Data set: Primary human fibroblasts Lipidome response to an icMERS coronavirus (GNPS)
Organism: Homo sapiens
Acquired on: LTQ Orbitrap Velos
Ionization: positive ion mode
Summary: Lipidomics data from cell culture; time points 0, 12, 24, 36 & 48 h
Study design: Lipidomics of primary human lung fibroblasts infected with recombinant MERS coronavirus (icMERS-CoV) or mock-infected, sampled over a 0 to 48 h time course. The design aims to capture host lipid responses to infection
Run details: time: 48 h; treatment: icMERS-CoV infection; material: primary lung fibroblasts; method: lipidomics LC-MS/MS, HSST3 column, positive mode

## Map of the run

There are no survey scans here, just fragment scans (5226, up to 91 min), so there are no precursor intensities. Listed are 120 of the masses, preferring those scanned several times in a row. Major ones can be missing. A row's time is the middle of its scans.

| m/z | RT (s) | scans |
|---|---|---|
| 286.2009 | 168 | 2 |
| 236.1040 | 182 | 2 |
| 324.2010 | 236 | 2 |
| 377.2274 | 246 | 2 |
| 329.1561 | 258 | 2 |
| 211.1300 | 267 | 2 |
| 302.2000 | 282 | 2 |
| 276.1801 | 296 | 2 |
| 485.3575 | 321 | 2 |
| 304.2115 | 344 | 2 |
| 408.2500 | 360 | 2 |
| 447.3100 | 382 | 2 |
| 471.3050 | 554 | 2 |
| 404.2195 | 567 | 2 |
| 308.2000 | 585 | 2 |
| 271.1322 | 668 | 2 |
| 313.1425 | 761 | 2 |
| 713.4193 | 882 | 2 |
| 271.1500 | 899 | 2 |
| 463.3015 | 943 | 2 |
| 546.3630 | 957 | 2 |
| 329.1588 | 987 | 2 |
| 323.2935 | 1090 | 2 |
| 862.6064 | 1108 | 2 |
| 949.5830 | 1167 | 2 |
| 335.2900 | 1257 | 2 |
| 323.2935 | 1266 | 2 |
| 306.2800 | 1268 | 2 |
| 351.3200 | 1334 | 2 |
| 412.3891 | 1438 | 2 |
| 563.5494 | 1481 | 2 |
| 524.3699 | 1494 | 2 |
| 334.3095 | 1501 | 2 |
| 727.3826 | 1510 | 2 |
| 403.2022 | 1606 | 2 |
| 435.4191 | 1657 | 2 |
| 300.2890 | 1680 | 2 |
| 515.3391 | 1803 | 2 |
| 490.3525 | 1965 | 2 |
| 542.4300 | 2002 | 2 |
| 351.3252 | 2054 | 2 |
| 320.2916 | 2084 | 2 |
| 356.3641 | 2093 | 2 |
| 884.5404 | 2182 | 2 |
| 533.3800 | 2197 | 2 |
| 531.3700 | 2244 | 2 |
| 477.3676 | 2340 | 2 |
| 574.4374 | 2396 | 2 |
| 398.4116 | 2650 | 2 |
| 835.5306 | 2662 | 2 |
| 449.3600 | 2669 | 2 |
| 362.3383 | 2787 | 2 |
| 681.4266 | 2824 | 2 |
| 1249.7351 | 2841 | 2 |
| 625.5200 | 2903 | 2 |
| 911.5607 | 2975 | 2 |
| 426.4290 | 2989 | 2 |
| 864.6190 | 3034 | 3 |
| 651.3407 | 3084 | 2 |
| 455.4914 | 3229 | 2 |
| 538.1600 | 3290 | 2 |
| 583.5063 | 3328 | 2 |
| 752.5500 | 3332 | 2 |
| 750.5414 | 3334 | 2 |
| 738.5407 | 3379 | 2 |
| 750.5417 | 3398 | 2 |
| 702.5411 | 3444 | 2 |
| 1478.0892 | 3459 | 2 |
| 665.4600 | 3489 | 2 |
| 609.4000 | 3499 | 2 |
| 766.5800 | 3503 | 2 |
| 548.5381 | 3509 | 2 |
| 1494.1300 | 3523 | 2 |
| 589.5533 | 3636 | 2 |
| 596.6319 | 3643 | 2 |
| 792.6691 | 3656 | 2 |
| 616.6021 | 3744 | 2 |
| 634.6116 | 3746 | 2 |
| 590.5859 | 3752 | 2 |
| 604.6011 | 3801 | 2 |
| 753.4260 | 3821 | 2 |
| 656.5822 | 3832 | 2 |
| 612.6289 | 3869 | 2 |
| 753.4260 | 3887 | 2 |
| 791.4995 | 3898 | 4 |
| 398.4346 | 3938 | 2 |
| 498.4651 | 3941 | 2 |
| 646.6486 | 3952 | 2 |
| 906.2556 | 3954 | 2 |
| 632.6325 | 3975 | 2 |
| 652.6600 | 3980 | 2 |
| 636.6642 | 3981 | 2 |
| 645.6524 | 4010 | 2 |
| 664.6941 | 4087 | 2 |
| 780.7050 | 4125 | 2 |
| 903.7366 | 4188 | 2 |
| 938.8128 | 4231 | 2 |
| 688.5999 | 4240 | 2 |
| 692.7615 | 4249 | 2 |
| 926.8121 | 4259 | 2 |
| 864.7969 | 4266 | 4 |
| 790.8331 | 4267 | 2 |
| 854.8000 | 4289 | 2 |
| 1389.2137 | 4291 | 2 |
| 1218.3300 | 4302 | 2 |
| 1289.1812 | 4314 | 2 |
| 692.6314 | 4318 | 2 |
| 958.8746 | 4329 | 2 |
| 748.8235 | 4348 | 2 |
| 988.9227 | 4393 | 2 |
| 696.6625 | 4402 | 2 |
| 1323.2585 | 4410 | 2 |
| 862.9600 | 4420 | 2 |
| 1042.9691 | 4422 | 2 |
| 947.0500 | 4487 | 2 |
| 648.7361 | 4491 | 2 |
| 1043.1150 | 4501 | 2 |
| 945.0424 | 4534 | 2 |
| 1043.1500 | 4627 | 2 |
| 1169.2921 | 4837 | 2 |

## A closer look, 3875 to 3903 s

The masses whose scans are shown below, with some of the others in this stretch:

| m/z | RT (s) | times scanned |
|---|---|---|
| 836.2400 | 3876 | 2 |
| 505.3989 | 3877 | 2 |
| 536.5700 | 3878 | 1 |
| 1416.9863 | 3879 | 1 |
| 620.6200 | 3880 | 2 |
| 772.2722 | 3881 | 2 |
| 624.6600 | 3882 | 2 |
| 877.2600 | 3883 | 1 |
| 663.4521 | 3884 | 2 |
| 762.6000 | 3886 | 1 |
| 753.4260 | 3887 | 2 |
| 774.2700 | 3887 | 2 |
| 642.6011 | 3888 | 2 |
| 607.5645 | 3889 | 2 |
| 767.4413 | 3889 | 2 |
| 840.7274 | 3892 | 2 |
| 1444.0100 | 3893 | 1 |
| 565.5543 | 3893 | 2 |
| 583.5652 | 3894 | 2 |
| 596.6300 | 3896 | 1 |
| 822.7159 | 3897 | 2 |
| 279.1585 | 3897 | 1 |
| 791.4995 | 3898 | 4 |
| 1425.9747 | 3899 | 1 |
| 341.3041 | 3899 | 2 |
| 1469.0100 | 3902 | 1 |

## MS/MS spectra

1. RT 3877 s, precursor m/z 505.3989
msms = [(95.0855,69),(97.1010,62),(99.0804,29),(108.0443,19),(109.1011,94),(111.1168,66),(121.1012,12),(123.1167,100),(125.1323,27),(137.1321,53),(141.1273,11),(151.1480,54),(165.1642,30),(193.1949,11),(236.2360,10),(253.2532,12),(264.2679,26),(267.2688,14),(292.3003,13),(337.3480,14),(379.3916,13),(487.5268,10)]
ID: Tentative formulas, best first: C30H53N2O4+, score 0.70. Top candidate: [M+H]+ of C30H52N2O4. Under C30H53N2O4+: assigned product ions: 151.1480 C11H19+, 123.1167 C9H15+, 111.1168 C8H15+, 109.1011 C8H13+, 97.1010 C7H13+, 95.0855 C7H11+.

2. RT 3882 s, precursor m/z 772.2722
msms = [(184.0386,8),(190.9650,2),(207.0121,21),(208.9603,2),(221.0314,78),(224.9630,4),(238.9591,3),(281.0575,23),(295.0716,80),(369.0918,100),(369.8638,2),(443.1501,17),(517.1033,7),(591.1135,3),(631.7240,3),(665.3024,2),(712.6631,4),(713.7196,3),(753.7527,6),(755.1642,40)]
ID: Reads as siloxane background ion. A better scan would help confirm this.

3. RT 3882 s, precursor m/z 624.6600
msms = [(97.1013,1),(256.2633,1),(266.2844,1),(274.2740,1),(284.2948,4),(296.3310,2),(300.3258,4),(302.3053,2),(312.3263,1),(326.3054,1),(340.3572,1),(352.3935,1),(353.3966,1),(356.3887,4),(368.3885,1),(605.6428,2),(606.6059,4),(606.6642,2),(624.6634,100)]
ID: Reads as inorganic or metal-containing ion. A better scan would help confirm this.

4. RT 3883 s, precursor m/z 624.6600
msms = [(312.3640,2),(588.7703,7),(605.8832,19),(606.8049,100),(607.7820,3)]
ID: Reads as inorganic or metal-containing ion. A better scan would help confirm this.

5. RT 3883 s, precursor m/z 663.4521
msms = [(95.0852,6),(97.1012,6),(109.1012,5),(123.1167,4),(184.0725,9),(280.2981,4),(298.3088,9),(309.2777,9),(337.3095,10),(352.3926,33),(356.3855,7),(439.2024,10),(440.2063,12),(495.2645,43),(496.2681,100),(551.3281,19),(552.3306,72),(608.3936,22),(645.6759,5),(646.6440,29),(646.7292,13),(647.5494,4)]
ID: Composition C42H64O4P+; not identified further. Some main peaks are unassigned, so the spectrum may be mixed.

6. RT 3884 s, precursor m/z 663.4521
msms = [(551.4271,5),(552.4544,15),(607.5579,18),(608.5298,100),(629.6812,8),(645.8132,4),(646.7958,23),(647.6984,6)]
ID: Composition C42H64O4P+; not identified further. A better scan would help confirm this. Some main peaks are unassigned, so the spectrum may be mixed.

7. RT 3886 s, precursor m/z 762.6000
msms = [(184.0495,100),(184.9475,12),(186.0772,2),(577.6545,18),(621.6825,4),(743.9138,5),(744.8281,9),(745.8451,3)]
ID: Tentatively the lipid PC 34:0 (C42H84NO8P, [M+H]+). A better scan would help confirm this.

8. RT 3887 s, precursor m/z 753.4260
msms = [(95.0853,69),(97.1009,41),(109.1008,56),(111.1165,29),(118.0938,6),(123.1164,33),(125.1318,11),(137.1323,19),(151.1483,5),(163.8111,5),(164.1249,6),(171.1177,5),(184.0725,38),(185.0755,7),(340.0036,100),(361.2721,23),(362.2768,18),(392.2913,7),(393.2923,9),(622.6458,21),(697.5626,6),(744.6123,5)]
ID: Fragments with one fitting formula: 123.1164 C9H15+, 111.1165 C8H15+, 109.1008 C8H13+, 97.1009 C7H13+, 95.0853 C7H11+.

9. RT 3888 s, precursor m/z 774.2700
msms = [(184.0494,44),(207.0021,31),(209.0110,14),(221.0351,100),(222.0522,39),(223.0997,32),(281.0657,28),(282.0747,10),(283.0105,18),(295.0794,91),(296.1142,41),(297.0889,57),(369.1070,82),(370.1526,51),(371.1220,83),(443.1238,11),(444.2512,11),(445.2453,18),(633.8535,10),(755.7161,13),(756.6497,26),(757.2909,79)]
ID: Reads as siloxane background ion. A better scan would help confirm this.

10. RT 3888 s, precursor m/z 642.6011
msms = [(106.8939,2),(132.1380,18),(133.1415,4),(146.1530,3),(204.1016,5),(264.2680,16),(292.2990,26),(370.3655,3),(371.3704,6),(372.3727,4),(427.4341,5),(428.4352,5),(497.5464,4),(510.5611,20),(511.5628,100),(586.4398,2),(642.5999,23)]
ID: Neutral losses: C5H8O4 to 510.5611. Best ion formula, uncertain: C39H80NO5+.

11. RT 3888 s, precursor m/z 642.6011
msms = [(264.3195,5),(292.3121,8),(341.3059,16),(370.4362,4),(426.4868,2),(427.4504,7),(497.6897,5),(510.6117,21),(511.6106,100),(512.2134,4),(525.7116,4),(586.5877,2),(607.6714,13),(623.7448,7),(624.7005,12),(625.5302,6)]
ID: Best ion formula, uncertain: C39H80NO5+. Some main peaks are unassigned, so the spectrum may be mixed.

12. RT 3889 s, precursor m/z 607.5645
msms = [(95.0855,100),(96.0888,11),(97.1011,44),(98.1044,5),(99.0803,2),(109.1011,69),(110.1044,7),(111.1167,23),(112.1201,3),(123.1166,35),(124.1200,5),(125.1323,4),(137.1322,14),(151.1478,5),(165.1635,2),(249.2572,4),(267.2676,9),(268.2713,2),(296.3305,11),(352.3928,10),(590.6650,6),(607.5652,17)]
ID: Assigned product ions: 123.1166 C9H15+, 109.1011 C8H13+, 97.1011 C7H13+, 95.0855 C7H11+. Composition C39H75O4+; not identified further.

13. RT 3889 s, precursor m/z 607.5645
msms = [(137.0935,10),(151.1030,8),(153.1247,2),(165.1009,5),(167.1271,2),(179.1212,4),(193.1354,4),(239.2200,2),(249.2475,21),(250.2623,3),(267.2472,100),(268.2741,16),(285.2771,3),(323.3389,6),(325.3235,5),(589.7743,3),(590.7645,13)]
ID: Composition C39H75O4+; not identified further. A better scan would help confirm this.

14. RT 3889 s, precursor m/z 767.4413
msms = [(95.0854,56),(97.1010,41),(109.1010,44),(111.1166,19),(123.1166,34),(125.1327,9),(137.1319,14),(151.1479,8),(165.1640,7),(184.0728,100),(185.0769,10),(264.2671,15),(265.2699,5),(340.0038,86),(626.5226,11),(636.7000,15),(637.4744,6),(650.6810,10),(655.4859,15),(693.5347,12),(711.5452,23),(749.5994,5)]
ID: Fragments with one fitting formula: 123.1166 C9H15+, 111.1166 C8H15+, 109.1010 C8H13+, 97.1010 C7H13+, 95.0854 C7H11+.

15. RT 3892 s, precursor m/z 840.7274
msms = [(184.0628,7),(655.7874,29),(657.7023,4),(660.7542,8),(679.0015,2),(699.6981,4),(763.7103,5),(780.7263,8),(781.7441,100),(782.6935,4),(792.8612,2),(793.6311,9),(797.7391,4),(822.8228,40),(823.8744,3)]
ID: Best ion formula, uncertain: C50H98NO8+. Another ion of the same compound would help confirm this. Some main peaks are unassigned, so the spectrum may be mixed.

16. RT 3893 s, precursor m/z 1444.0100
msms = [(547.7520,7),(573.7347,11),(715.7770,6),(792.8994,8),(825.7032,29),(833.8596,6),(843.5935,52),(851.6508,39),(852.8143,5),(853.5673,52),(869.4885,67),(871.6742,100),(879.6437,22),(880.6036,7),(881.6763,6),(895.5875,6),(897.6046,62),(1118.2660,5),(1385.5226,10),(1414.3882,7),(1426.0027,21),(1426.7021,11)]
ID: Neutral losses: H2O to 1426.0027. Best ion formula, uncertain: C79H146NO17P2+. What was isolated is the M+1 isotope of that ion.

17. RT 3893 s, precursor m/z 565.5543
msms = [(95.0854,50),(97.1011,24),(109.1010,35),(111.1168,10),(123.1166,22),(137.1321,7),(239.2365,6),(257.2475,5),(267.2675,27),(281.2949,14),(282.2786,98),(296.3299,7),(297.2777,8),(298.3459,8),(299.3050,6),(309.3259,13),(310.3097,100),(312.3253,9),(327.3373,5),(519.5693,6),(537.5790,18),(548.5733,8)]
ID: Fragments with one fitting formula: 123.1166 C9H15+, 111.1168 C8H15+, 109.1010 C8H13+, 97.1011 C7H13+, 95.0854 C7H11+.

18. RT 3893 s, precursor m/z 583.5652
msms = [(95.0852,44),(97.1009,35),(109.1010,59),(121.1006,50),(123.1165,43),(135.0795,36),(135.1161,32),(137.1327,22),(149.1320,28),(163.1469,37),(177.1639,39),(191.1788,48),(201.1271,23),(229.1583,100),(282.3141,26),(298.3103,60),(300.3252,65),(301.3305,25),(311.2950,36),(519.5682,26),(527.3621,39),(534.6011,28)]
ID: Fragments with one fitting formula: 123.1165 C9H15+, 121.1006 C9H13+, 109.1010 C8H13+, 97.1009 C7H13+, 95.0852 C7H11+.

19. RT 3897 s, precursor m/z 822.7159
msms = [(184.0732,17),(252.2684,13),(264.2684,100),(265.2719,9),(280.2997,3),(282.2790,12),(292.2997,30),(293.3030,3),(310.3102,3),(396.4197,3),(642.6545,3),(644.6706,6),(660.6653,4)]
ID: Fragments: 292.2997 C20H38N+, 264.2684 C18H34N+, 252.2684 C17H34N+. Tentatively the lipid HexCer 44:1;O2 (C50H97NO8, [M+H-H2O]+).

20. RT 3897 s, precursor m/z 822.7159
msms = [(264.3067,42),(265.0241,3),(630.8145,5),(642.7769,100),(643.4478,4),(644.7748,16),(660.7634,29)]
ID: Composition C50H96NO7+; not identified further. A better scan would help confirm this. Some main peaks are unassigned, so the spectrum may be mixed.

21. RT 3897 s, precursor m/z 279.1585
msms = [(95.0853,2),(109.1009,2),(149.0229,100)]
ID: [M+H]+ of C16H22O4; a weak lead is Dibutyl phthalate, CCCCOC(=O)c1ccccc1C(=O)OCCCC or something close to it.

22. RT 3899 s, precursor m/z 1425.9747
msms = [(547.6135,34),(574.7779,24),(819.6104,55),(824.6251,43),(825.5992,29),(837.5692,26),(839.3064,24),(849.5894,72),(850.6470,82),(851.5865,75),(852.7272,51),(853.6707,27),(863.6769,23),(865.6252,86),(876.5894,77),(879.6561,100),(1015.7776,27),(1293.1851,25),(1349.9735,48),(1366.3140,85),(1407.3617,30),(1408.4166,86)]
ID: Best ion formula, uncertain: C79H143O17P2+. Another ion of the same compound would help confirm this. Some main peaks are unassigned, so the spectrum may be mixed.

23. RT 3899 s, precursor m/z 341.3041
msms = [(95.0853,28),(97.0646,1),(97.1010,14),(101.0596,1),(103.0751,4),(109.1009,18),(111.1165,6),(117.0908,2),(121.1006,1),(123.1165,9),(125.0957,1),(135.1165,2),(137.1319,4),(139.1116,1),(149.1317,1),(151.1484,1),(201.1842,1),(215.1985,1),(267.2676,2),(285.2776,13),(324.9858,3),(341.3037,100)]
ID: Probably MG 18:0, C21H42O4, as [M+H-H2O]+.

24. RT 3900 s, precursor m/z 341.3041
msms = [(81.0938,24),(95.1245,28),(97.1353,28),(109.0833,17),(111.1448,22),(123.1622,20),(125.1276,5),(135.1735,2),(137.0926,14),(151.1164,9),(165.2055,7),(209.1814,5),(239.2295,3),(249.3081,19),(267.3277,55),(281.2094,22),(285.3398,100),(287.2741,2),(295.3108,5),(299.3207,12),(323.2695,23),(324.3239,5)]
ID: Composition C21H41O3+; not identified further. A better scan would help confirm this. Some main peaks are unassigned, so the spectrum may be mixed.

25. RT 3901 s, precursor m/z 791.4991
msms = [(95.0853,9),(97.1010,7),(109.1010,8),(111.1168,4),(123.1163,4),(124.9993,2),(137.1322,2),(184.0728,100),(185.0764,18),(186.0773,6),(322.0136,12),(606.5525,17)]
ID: Fragments with one fitting formula: 109.1010 C8H13+, 97.1010 C7H13+, 95.0853 C7H11+.

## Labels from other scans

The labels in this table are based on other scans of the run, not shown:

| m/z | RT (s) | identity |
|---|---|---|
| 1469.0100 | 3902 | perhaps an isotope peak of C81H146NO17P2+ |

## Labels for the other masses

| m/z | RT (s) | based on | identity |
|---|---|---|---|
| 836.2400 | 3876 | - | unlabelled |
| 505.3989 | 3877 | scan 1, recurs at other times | unlabelled (perhaps background, or a peak's tail) |
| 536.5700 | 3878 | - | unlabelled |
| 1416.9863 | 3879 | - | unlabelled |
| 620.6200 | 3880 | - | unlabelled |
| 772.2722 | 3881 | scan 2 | probably a siloxane background ion |
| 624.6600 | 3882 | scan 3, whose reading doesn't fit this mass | unlabelled |
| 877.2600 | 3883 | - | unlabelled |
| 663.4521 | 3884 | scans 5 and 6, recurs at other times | probably C42H64O4P+ (the spectrum may be mixed) (perhaps background, or a peak's tail) |
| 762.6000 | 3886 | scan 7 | tentatively PC 34:0, C42H84NO8P [M+H]+ |
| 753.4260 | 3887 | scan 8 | unlabelled |
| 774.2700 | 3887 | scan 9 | probably a siloxane background ion |
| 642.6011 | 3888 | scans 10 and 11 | tentatively C39H80NO5+ |
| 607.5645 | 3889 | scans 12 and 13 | C39H75O4+ |
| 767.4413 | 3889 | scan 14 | unlabelled |
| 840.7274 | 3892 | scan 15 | tentatively C50H98NO8+ (the spectrum may be mixed) |
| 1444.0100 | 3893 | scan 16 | perhaps an isotope peak of C79H146NO17P2+ |
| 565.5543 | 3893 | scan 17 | unlabelled |
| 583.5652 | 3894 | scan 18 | unlabelled |
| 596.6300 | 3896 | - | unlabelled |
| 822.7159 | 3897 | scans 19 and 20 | tentatively HexCer 44:1;O2, C50H97NO8 [M+H-H2O]+ |
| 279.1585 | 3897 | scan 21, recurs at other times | tentatively Dibutyl phthalate or an isomer, C16H22O4 [M+H]+, usually a lab contaminant (perhaps background, or a peak's tail) |
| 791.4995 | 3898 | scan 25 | unlabelled |
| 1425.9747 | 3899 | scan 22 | tentatively C79H143O17P2+ (the spectrum may be mixed) |
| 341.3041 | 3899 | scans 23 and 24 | likely MG 18:0, C21H42O4 [M+H-H2O]+ |